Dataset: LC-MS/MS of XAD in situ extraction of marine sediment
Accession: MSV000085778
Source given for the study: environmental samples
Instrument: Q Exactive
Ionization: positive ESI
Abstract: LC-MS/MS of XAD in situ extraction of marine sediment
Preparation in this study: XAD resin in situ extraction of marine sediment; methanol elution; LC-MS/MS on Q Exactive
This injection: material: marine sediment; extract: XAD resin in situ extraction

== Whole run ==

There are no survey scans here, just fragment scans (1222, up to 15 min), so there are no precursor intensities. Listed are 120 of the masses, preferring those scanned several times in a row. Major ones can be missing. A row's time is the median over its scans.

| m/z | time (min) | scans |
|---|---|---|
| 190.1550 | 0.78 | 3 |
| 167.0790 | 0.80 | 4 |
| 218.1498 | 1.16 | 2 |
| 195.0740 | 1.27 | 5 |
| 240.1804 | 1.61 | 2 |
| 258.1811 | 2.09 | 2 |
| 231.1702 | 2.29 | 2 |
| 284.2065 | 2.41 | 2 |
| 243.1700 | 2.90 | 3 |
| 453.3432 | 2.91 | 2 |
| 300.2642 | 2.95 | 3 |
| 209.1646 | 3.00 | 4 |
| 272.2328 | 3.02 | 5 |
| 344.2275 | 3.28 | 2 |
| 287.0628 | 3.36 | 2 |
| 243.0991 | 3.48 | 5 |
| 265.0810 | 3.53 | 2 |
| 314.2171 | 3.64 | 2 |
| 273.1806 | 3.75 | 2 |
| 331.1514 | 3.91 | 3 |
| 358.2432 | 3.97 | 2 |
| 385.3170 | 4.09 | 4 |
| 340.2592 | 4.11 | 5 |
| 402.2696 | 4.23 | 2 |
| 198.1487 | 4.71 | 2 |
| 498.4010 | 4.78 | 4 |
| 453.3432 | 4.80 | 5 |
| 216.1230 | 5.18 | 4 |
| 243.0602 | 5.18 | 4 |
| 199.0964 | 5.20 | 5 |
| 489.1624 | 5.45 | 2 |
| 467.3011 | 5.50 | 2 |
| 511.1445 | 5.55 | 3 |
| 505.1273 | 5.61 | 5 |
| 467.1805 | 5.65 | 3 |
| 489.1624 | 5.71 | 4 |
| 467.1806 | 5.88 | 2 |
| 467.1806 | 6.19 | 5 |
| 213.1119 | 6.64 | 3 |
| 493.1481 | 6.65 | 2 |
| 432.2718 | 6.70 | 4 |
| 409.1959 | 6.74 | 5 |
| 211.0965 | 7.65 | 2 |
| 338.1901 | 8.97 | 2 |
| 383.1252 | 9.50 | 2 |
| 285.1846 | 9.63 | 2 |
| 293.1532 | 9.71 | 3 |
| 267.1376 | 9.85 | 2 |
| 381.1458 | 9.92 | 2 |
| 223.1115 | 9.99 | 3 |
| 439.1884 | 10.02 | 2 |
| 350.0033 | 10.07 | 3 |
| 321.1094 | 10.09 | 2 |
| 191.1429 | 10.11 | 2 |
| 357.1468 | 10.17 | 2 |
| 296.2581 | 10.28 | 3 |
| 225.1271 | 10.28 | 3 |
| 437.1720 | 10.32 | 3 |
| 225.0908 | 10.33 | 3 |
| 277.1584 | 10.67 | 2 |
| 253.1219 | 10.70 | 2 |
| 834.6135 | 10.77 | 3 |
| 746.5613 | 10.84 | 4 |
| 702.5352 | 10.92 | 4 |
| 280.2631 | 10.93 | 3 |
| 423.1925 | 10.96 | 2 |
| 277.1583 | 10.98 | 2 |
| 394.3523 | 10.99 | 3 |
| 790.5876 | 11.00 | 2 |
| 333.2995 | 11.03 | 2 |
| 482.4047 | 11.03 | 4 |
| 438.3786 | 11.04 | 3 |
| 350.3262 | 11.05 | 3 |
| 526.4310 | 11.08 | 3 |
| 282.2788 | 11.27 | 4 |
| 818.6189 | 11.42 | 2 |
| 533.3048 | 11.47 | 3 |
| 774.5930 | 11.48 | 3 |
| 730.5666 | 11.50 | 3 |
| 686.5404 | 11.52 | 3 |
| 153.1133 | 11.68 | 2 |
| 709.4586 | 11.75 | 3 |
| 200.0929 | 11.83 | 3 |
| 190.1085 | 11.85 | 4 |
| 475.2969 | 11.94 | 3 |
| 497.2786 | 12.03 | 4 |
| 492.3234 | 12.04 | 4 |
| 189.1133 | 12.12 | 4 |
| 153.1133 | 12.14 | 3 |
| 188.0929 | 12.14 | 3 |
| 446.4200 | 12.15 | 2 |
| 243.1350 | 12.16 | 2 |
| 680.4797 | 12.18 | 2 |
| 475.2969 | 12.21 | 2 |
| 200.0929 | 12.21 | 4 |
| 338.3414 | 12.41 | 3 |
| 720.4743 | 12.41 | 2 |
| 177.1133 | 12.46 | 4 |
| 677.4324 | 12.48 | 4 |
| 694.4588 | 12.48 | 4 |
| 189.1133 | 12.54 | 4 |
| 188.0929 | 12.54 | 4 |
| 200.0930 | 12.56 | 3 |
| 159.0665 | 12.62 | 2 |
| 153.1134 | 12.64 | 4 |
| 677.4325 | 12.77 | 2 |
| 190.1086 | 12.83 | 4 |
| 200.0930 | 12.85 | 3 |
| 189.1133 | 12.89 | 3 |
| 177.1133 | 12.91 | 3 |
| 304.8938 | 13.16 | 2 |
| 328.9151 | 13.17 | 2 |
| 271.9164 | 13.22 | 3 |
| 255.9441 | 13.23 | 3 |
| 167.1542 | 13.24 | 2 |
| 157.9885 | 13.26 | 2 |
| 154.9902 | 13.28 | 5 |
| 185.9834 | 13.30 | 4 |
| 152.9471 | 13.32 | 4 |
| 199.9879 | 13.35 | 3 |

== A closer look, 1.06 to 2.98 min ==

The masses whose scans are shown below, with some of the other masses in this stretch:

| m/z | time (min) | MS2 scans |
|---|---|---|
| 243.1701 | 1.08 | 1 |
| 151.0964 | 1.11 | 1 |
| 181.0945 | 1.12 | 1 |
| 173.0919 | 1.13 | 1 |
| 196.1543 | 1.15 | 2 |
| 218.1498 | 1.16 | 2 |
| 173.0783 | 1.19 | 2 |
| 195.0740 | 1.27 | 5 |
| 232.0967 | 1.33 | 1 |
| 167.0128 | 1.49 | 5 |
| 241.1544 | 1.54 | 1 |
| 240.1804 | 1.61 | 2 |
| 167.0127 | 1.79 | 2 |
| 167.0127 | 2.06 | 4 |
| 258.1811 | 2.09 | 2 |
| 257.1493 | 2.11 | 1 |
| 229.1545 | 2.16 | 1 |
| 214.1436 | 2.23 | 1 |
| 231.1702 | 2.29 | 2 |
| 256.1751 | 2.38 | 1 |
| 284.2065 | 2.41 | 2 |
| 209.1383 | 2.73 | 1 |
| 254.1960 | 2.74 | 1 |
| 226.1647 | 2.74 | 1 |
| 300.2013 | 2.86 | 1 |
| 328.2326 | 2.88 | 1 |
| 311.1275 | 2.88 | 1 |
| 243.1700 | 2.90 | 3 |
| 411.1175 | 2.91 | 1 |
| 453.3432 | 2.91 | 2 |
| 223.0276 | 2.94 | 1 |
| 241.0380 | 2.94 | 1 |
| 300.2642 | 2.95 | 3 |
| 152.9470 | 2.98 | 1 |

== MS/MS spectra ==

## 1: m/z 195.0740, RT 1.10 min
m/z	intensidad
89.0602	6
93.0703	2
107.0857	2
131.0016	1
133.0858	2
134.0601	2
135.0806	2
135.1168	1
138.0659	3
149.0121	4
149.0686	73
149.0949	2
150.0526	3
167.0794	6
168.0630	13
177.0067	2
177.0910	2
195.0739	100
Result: Likely formula C7H12N2O3 ([M+Na]+, ion C7H12N2NaO3+). Another ion of the same compound would help confirm this. Confidence 0.89.
Annotated peaks: 89.0602: C4H9O2+ (C3H3N2NaO lost); 149.0686: C6H10N2NaO+ (CH2O2 lost); 150.0526: C6H9NNaO2+ (CH3NO lost); 167.0794: C6H12N2NaO2+ (CO lost); 168.0630: C6H11NNaO3+ (HCN lost); 195.0739: C7H12N2NaO3+ (precursor)

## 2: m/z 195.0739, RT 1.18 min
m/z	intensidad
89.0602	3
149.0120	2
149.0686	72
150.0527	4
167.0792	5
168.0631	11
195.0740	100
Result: Likely formula C7H12N2O3 ([M+Na]+, ion C7H12N2NaO3+). Another ion of the same compound would help confirm this. Confidence 0.89.
Annotated peaks: 89.0602: C4H9O2+ (C3H3N2NaO lost); 149.0686: C6H10N2NaO+ (CH2O2 lost); 150.0527: C6H9NNaO2+ (CH3NO lost); 167.0792: C6H12N2NaO2+ (CO lost); 168.0631: C6H11NNaO3+ (HCN lost); 195.0740: C7H12N2NaO3+ (precursor)

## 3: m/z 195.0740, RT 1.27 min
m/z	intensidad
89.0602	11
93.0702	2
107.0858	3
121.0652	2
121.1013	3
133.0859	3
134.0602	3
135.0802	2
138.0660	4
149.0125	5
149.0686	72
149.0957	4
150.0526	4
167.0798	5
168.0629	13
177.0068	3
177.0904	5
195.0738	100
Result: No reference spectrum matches. Formula: undetermined. Losses from the precursor: HCN to 168.0629, CH2O2 to 149.0686. Small ions: 89.0602 C4H9O2+. Commonly read as 89.0602 (polyethylene glycol unit), though other structures fit.

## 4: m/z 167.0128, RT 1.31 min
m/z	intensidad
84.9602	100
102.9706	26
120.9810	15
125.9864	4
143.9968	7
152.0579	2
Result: Likely inorganic or metal-containing ion. Confidence 0.80.

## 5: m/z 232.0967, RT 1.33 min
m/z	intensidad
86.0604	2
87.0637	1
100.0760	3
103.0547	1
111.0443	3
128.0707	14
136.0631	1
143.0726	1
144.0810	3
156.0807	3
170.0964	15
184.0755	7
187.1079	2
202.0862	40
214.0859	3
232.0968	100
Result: Likely formula C13H13NO3 ([M+H]+, ion C13H14NO3+). Confidence 0.72.
Annotated peaks: 86.0604: C4H8NO+ (C9H6O2 lost); 100.0760: C5H10NO+ (C8H4O2 lost); 111.0443: C6H7O2+ (C7H7NO lost); 128.0707: C6H10NO2+ (C7H4O lost); 144.0810: C10H10N+ (C3H4O3 lost); 156.0807: C11H10N+ (C2H4O3 lost); 170.0964: C12H12N+ (CH2O3 lost); 184.0755: C12H10NO+ (CH4O2 lost); 202.0862: C12H12NO2+ (CH2O lost); 232.0968: C13H14NO3+ (precursor)

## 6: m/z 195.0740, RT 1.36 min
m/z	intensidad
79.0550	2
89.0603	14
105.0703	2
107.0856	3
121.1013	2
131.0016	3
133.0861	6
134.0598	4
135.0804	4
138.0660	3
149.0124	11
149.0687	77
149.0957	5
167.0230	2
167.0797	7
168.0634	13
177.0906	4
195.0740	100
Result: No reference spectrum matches. Formula: undetermined. Losses from the precursor: HCN to 168.0634, CH2O2 to 149.0687. Small ions: 89.0603 C4H9O2+. Commonly read as 89.0603 (polyethylene glycol unit), though other structures fit.

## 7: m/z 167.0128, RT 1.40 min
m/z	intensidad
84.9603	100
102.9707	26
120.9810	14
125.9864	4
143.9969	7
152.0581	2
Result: Likely inorganic or metal-containing ion. Confidence 0.80.

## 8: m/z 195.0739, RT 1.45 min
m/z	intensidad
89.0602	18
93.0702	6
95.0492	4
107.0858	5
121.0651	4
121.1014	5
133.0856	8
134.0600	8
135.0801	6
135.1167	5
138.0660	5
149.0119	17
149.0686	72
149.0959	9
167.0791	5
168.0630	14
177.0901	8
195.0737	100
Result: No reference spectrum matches. Formula: undetermined. Losses from the precursor: HCN to 168.0630, CH2O2 to 149.0686. Small ions: 95.0492 C6H7O+, 89.0602 C4H9O2+. Commonly read as 89.0602 (polyethylene glycol unit), though other structures fit.

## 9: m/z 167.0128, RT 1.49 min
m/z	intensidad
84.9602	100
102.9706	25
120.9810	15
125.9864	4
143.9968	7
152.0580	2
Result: Likely inorganic or metal-containing ion. Confidence 0.80.

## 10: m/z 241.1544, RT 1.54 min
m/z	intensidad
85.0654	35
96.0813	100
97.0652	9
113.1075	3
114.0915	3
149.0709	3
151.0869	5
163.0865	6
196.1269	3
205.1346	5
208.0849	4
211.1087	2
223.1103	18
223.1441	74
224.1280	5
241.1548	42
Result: Composition C12H21N2O3+; not identified further. Confidence 1.00.
Annotated peaks: 85.0654: C5H9O+ (C7H12N2O2 lost); 96.0813: C6H10N+ (C6H11NO3 lost); 97.0652: C6H9O+ (C6H12N2O2 lost); 151.0869: C8H11N2O+ (C4H10O2 lost); 163.0865: C9H11N2O+; 205.1346: C12H17N2O+ (2 H2O lost); 223.1441: C12H19N2O2+ (H2O lost); 224.1280: C12H18NO3+ (NH3 lost); 241.1548: C12H21N2O3+ (precursor)

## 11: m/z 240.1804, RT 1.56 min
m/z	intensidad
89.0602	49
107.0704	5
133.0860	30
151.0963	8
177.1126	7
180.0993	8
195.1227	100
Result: [M+NH4]+ of C10H22O5, probably 3,6,9,12-Tetraoxatetradecan-1-ol, CCOCCOCCOCCOCCO. Confidence 0.73.
Annotated peaks: 89.0602: C4H9O2+; 107.0704: C4H11O3+ (C6H15NO2 lost); 151.0963: C6H15O4+ (C4H11NO lost); 177.1126: C8H17O4+; 195.1227: C8H19O5+ (C2H7N lost)
Structure candidates for C10H22O5 [M+NH4]+, most likely first: 3,6,9,12-Tetraoxatetradecan-1-ol, CCOCCOCCOCCOCCO: 0.73; not listed: 0.27

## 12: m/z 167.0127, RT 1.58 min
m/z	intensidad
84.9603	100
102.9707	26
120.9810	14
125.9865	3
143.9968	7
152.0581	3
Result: Likely inorganic or metal-containing ion. Confidence 0.80.

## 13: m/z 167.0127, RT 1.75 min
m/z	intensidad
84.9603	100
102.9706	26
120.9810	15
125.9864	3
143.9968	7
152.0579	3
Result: Likely inorganic or metal-containing ion. Confidence 0.80.

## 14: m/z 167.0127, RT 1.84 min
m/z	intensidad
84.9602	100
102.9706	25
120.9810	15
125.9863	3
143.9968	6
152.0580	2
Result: Likely inorganic or metal-containing ion. Confidence 0.80.

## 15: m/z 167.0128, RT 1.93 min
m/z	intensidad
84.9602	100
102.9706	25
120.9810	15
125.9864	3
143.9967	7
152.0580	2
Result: Likely inorganic or metal-containing ion. Confidence 0.80.

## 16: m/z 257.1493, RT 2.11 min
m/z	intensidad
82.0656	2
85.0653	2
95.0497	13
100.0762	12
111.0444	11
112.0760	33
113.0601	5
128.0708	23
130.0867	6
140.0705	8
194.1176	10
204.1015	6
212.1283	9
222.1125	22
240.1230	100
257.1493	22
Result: Composition C12H21N2O4+; not identified further. Confidence 0.99.
Annotated peaks: 95.0497: C6H7O+ (C6H14N2O3 lost); 100.0762: C5H10NO+ (C7H11NO3 lost); 111.0444: C6H7O2+ (C6H14N2O2 lost); 112.0760: C6H10NO+ (C6H11NO3 lost); 113.0601: C6H9O2+ (C6H12N2O2 lost); 128.0708: C6H10NO2+ (C6H11NO2 lost); 130.0867: C6H12NO2+ (C6H9NO2 lost); 140.0705: C7H10NO2+ (C5H11NO2 lost); 194.1176: C11H16NO2+ (CH5NO2 lost); 204.1015: C12H14NO2+ (2 H2O + NH3 lost); 212.1283: C11H18NO3+ (CH3NO lost); 222.1125: C12H16NO3+ (H2O + NH3 lost); 240.1230: C12H18NO4+ (NH3 lost); 257.1493: C12H21N2O4+ (precursor)

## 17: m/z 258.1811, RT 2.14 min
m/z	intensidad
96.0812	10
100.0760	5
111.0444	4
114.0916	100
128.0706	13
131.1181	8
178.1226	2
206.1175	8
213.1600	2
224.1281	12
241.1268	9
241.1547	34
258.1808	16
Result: Likely formula C12H23N3O3 ([M+H]+, ion C12H24N3O3+). Confidence 0.97. Likely class: Fatty Acyls.
Annotated peaks: 96.0812: C6H10N+ (C6H14N2O3 lost); 100.0760: C5H10NO+ (C7H14N2O2 lost); 111.0444: C6H7O2+ (C6H17N3O lost); 114.0916: C6H12NO+ (C6H12N2O2 lost); 128.0706: C6H10NO2+ (C6H14N2O lost); 131.1181: C6H15N2O+ (C6H9NO2 lost); 241.1547: C12H21N2O3+ (NH3 lost); 258.1808: C12H24N3O3+ (precursor)
Structure candidates for C12H23N3O3 [M+H]+, most likely first: NC(=O)CCCCCNC(=O)CCCCC(N)=O (in silico): 0.18; not listed: 0.82

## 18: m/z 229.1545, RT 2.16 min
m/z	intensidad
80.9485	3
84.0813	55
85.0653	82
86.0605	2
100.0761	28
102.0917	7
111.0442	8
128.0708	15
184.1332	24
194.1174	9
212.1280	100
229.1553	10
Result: Composition C11H21N2O3+; not identified further. Confidence 1.00.
Annotated peaks: 84.0813: C5H10N+ (C6H11NO3 lost); 85.0653: C5H9O+ (C6H12N2O2 lost); 100.0761: C5H10NO+ (C6H11NO2 lost); 102.0917: C5H12NO+ (C6H9NO2 lost); 111.0442: C6H7O2+ (C5H14N2O lost); 128.0708: C6H10NO2+ (C5H11NO lost); 184.1332: C10H18NO2+ (CH3NO lost); 194.1174: C11H16NO2+ (H2O + NH3 lost); 212.1280: C11H18NO3+ (NH3 lost); 229.1553: C11H21N2O3+ (precursor)

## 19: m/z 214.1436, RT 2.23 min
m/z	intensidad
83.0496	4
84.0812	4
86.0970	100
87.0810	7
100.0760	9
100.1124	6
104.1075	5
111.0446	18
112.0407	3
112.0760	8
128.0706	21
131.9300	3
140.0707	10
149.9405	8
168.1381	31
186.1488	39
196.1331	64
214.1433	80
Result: Composition C11H20NO3+; not identified further. Confidence 1.00.
Annotated peaks: 86.0970: C5H12N+ (C6H8O3 lost); 87.0810: C5H11O+ (C6H9NO2 lost); 100.0760: C5H10NO+ (C6H10O2 lost); 100.1124: C6H14N+ (C5H6O3 lost); 104.1075: C5H14NO+ (C6H6O2 lost); 111.0446: C6H7O2+ (C5H13NO lost); 112.0760: C6H10NO+ (C5H10O2 lost); 128.0706: C6H10NO2+ (C5H10O lost); 140.0707: C7H10NO2+ (C4H10O lost); 168.1381: C10H18NO+ (CH2O2 lost); 186.1488: C10H20NO2+ (CO lost); 196.1331: C11H18NO2+ (H2O lost); 214.1433: C11H20NO3+ (precursor)

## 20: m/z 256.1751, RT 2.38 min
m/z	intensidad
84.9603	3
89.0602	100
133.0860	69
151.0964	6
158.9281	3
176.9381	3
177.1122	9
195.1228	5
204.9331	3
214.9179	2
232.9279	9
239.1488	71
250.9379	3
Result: pentaethylene glycol, OCCOCCOCCOCCOCCO; C10H22O6, [M+NH4]+. No standard was run. Confidence 0.91.
Annotated peaks: 89.0602: C4H9O2+; 133.0860: C6H13O3+; 151.0964: C6H15O4+ (C4H11NO2 lost); 177.1122: C8H17O4+; 195.1228: C8H19O5+ (C2H7NO lost); 239.1488: C10H23O6+ (NH3 lost)
Structure candidates for C10H22O6 [M+NH4]+, most likely first: pentaethylene glycol, OCCOCCOCCOCCOCCO: 0.91; not listed: 0.09

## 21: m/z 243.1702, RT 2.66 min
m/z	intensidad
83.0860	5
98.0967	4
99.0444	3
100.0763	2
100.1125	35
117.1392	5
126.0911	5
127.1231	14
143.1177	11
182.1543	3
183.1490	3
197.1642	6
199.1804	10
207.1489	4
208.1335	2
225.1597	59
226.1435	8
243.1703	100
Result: Likely formula C12H22N2O3 ([M+H]+, ion C12H23N2O3+). Confidence 0.91.
Annotated peaks: 83.0860: C6H11+ (C6H12N2O3 lost); 98.0967: C6H12N+ (C6H11NO3 lost); 99.0444: C5H7O2+ (C7H16N2O lost); 100.1125: C6H14N+ (C6H9NO3 lost); 117.1392: C6H17N2+ (C6H6O3 lost); 126.0911: C7H12NO+ (C5H11NO2 lost); 127.1231: C7H15N2+ (C5H8O3 lost); 143.1177: C7H15N2O+ (C5H8O2 lost); 182.1543: C11H20NO+ (CH3NO2 lost); 183.1490: C10H19N2O+ (C2H4O2 lost); 199.1804: C11H23N2O+ (CO2 lost); 207.1489: C12H19N2O+ (2 H2O lost); 225.1597: C12H21N2O2+ (H2O lost); 226.1435: C12H20NO3+ (NH3 lost); 243.1703: C12H23N2O3+ (precursor)

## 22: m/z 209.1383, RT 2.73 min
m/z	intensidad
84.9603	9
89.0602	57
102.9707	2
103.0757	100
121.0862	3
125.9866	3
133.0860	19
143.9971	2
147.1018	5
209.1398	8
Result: [M+H]+ of C9H20O5, probably COCCOCCOCCOCCO. Confidence 0.82.
Annotated peaks: 89.0602: C4H9O2+ (C5H12O3 lost); 103.0757: C5H11O2+ (C4H10O3 lost); 133.0860: C6H13O3+ (C3H8O2 lost); 147.1018: C7H15O3+ (C2H6O2 lost); 209.1398: C9H21O5+ (precursor)
Structure candidates for C9H20O5 [M+H]+, most likely first: COCCOCCOCCOCCO: 0.82; not listed: 0.18

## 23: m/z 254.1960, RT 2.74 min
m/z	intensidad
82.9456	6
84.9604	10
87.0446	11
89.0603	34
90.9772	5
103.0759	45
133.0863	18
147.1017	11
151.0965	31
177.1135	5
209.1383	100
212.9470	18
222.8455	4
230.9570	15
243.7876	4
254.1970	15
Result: Likely formula C11H24O5 ([M+NH4]+, ion C11H28NO5+). Confidence 0.75.
Annotated peaks: 87.0446: C4H7O2+; 89.0603: C4H9O2+; 103.0759: C5H11O2+; 133.0863: C6H13O3+; 151.0965: C6H15O4+ (C5H13NO lost); 177.1135: C8H17O4+; 209.1383: C9H21O5+ (C2H7N lost); 254.1970: C11H28NO5+ (precursor)
Structure candidates for C11H24O5 [M+NH4]+, most likely first: 1-[2-[2-(2-ethoxyethoxy)ethoxy]ethoxy]-2-methoxyethane, CCOCCOCCOCCOCCOC: 0.21; not listed: 0.79

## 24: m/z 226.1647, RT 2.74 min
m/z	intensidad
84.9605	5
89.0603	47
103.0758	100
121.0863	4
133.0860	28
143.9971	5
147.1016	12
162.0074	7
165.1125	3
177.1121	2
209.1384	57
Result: Elutes with scan 22, and the two masses fit one molecule, C9H20O5, as [M+H]+ there and [M+NH4]+ here. [M+NH4]+ of C9H20O5, probably COCCOCCOCCOCCO. Confidence 0.81. Likely class: Organooxygen compounds.
Annotated peaks: 89.0603: C4H9O2+; 103.0758: C5H11O2+; 133.0860: C6H13O3+; 147.1016: C7H15O3+; 209.1384: C9H21O5+ (NH3 lost)
Structure candidates for C9H20O5 [M+NH4]+, most likely first: COCCOCCOCCOCCO: 0.81; not listed: 0.19

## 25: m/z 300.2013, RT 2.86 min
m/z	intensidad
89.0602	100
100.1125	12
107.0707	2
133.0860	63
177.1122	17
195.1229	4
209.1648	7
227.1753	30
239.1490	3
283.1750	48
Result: Hexaethylene glycol, OCCOCCOCCOCCOCCOCCO; C12H26O7, [M+NH4]+. No standard was run. Confidence 0.93. Likely class: Organooxygen compounds.
Annotated peaks: 89.0602: C4H9O2+; 133.0860: C6H13O3+; 283.1750: C12H27O7+ (NH3 lost)
Structure candidates for C12H26O7 [M+NH4]+, most likely first: Hexaethylene glycol, OCCOCCOCCOCCOCCOCCO: 0.93; not listed: 0.07

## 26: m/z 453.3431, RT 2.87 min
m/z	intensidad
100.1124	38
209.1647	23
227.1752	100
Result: Composition C24H45N4O4+; not identified further. Confidence 0.91.
Annotated peaks: 100.1124: C6H14N+; 209.1647: C12H21N2O+; 227.1752: C12H23N2O2+

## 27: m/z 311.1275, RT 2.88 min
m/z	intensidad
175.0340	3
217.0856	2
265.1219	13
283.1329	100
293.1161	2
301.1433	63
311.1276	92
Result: Composition C19H19O4+; not identified further. Confidence 0.98.
Annotated peaks: 283.1329: C18H19O3+ (CO lost); 311.1276: C19H19O4+ (precursor)

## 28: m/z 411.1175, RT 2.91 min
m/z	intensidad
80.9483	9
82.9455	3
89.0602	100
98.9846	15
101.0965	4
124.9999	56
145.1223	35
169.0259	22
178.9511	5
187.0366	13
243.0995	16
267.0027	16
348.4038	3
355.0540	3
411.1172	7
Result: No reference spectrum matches. Formula: undetermined. Small ions: 145.1223 C8H17O2+, 89.0602 C4H9O2+. Commonly read as 89.0602 (polyethylene glycol unit), though other structures fit.

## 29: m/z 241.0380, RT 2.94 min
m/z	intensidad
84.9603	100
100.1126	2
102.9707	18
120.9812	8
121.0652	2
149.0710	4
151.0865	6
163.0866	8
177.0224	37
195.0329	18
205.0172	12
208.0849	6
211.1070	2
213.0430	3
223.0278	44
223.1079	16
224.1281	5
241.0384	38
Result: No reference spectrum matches. Formula: undetermined. Losses from the precursor: H2O to 223.0278, 2 H2O to 205.0172, CH2O2 to 195.0329, CH2O2 + H2O to 177.0224.

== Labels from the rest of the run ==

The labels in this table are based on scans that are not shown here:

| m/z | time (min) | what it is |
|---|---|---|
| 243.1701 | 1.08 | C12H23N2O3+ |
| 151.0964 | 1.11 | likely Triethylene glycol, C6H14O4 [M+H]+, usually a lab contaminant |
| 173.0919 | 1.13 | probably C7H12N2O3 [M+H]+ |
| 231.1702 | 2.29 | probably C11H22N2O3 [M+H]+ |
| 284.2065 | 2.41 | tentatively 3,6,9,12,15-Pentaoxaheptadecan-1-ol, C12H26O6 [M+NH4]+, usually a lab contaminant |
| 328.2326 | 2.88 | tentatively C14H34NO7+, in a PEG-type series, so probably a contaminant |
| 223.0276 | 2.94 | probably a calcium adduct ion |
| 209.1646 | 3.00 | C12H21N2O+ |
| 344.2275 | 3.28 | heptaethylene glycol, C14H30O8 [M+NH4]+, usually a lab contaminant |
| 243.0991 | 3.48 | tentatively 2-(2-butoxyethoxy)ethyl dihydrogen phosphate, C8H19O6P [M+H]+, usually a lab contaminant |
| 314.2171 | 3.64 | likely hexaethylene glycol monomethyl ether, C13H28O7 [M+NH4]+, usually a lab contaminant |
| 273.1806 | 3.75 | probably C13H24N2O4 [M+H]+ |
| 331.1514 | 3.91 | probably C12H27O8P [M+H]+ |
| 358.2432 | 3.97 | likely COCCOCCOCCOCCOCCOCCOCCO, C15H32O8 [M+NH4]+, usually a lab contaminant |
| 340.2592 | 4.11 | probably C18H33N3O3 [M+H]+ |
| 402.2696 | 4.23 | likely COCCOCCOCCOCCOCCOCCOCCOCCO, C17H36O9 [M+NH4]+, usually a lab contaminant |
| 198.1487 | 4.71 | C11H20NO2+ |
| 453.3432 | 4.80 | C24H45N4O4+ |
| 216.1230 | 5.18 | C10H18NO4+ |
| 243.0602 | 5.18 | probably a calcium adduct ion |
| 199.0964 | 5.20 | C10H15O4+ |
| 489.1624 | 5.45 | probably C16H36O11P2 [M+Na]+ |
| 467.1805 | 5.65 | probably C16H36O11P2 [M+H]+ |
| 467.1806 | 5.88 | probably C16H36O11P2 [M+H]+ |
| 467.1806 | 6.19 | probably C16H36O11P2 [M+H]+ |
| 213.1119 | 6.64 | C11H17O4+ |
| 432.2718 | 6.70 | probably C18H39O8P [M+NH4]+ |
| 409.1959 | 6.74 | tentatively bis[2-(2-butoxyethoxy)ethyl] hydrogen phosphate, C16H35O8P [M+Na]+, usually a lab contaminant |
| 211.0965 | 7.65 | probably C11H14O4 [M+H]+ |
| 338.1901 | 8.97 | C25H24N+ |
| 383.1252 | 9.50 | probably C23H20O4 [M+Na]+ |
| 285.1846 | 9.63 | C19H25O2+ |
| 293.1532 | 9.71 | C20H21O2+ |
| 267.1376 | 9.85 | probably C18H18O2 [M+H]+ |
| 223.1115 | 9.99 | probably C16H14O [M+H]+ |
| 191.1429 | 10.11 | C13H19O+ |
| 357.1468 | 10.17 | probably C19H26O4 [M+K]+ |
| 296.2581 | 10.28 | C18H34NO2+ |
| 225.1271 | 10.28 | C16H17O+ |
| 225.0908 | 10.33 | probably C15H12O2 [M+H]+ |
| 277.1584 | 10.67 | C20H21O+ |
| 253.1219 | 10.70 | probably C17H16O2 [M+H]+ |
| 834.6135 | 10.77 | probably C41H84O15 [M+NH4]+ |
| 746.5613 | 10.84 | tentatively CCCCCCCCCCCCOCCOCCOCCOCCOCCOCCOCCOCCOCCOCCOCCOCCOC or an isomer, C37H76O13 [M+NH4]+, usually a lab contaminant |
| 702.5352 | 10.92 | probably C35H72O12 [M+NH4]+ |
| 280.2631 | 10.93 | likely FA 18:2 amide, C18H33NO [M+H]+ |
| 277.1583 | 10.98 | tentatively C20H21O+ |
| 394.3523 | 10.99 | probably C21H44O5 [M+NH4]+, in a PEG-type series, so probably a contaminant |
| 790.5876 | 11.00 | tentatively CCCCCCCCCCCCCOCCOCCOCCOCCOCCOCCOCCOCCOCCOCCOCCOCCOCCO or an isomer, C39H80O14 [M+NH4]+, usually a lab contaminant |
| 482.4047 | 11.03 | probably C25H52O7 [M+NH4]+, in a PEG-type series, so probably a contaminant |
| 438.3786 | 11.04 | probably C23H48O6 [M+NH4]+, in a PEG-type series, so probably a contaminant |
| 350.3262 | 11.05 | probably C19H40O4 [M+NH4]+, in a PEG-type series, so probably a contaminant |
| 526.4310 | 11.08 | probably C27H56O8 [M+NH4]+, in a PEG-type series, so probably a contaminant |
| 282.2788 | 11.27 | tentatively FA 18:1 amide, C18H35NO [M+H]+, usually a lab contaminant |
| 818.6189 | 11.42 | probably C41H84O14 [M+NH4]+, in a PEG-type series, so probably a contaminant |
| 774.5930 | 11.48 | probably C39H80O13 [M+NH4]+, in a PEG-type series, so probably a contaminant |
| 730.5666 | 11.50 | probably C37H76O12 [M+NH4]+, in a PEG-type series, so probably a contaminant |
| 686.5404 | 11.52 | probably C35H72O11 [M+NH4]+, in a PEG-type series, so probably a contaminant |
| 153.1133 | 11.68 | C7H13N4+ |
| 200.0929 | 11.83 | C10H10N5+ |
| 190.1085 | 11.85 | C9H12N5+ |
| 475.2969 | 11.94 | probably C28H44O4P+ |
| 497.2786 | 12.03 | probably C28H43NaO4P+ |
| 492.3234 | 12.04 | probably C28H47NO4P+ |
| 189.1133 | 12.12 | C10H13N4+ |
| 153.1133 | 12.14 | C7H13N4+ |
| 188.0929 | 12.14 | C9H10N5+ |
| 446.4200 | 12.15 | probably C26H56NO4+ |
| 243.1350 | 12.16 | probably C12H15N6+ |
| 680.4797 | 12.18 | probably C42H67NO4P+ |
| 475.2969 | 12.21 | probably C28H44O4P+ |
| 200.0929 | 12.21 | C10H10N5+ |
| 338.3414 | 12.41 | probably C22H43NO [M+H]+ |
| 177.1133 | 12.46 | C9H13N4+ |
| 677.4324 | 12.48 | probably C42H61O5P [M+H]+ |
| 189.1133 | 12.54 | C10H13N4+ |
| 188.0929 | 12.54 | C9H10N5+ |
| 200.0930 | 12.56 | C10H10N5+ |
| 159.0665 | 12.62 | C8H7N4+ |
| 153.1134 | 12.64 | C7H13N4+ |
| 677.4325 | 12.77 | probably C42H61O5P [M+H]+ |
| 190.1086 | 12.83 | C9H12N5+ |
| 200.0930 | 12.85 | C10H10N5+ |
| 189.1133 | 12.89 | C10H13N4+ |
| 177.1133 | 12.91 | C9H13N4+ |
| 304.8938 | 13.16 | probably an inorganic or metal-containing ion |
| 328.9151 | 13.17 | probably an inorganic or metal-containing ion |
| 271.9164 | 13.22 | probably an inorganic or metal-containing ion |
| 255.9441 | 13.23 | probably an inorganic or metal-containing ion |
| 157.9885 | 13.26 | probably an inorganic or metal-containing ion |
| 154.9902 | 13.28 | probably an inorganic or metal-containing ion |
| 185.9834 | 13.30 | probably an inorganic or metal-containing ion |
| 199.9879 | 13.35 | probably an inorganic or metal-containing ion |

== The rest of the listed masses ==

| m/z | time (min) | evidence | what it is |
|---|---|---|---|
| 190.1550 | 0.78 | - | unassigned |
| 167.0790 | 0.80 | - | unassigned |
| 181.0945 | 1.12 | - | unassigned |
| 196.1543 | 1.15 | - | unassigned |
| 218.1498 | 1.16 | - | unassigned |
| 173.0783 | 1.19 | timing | probably [M+Na]+ of the molecule that gives 151.0964 (likely Triethylene glycol), usually a lab contaminant |
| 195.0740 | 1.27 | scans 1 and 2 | probably C7H12N2O3 [M+Na]+ |
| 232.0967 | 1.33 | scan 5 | probably C13H13NO3 [M+H]+ |
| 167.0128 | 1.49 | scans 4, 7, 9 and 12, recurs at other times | probably an inorganic or metal-containing ion (perhaps background, or a peak's tail) |
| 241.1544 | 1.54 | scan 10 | C12H21N2O3+ |
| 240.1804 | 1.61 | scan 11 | likely 3,6,9,12-Tetraoxatetradecan-1-ol, C10H22O5 [M+NH4]+, usually a lab contaminant |
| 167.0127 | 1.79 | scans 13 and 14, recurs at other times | probably an inorganic or metal-containing ion (perhaps background, or a peak's tail) |
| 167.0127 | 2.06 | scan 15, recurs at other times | probably an inorganic or metal-containing ion (perhaps background, or a peak's tail) |
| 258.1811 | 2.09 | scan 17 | probably C12H23N3O3 [M+H]+ |
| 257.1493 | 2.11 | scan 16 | C12H21N2O4+ |
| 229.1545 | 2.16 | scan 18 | C11H21N2O3+ |
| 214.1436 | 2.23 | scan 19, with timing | probably [M+H-NH3]+ of the molecule that gives 231.1702 (C11H22N2O3) |
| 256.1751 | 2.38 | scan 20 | pentaethylene glycol, C10H22O6 [M+NH4]+, usually a lab contaminant |
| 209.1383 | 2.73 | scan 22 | likely COCCOCCOCCOCCO, C9H20O5 [M+H]+, usually a lab contaminant |
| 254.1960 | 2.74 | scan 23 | probably C11H24O5 [M+NH4]+ |
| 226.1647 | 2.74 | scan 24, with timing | probably [M+NH4]+ of the molecule that gives 209.1383 (likely COCCOCCOCCOCCO), usually a lab contaminant |
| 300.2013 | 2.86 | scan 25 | Hexaethylene glycol, C12H26O7 [M+NH4]+, usually a lab contaminant |
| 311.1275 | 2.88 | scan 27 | C19H19O4+ |
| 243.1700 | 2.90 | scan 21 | probably C12H22N2O3 [M+H]+ |
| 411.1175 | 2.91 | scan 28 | unassigned |
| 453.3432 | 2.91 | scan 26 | C24H45N4O4+ |
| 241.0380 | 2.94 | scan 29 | unassigned |
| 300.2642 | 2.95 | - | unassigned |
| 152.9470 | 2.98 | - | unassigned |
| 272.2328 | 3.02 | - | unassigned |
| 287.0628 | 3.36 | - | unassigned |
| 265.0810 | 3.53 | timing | probably [M+Na]+ of the molecule that gives 243.0991 (tentatively 2-(2-butoxyethoxy)ethyl dihydrogen phosphate), usually a lab contaminant |
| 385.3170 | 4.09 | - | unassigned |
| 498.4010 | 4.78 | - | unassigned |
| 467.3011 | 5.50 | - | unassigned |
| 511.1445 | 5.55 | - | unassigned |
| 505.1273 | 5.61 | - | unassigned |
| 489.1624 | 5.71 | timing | probably [M+Na]+ of the molecule that gives 467.1805 (C16H36O11P2) |
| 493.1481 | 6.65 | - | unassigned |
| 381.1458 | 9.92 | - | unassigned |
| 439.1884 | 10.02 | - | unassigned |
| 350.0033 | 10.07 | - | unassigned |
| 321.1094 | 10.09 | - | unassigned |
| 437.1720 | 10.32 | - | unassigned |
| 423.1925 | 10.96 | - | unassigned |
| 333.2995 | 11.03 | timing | probably [M+H]+ of the molecule that gives 350.3262 (C19H40O4), in a PEG-type series, so probably a contaminant |
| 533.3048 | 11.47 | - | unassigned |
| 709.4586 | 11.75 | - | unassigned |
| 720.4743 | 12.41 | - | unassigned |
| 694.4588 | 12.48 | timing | probably [M+NH4]+ of the molecule that gives 677.4324 (C42H61O5P) |
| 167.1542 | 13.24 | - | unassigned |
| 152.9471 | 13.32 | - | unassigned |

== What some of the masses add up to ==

- At 1.11 min, 2 masses probably come from one molecule, likely Triethylene glycol (C6H14O4), usually a lab contaminant: 151.0964 [M+H]+ and 173.0783 [M+Na]+.
- At 2.29 min, 2 masses probably come from one molecule, C11H22N2O3: 231.1702 [M+H]+ and 214.1436 [M+H-NH3]+.
- At 2.73 min, 2 masses probably come from one molecule, likely COCCOCCOCCOCCO (C9H20O5), usually a lab contaminant: 209.1383 [M+H]+ and 226.1647 [M+NH4]+.
- At 3.48 min, 2 masses probably come from one molecule, tentatively 2-(2-butoxyethoxy)ethyl dihydrogen phosphate (C8H19O6P), usually a lab contaminant: 243.0991 [M+H]+ and 265.0810 [M+Na]+.
- At 5.65 min, 2 masses probably come from one molecule, C16H36O11P2: 467.1805 [M+H]+ and 489.1624 [M+Na]+.
- At 11.05 min, 2 masses probably come from one molecule, C19H40O4, in a PEG-type series, so probably a contaminant: 350.3262 [M+NH4]+ and 333.2995 [M+H]+.
- At 12.48 min, 2 masses probably come from one molecule, C42H61O5P: 677.4324 [M+H]+ and 694.4588 [M+NH4]+.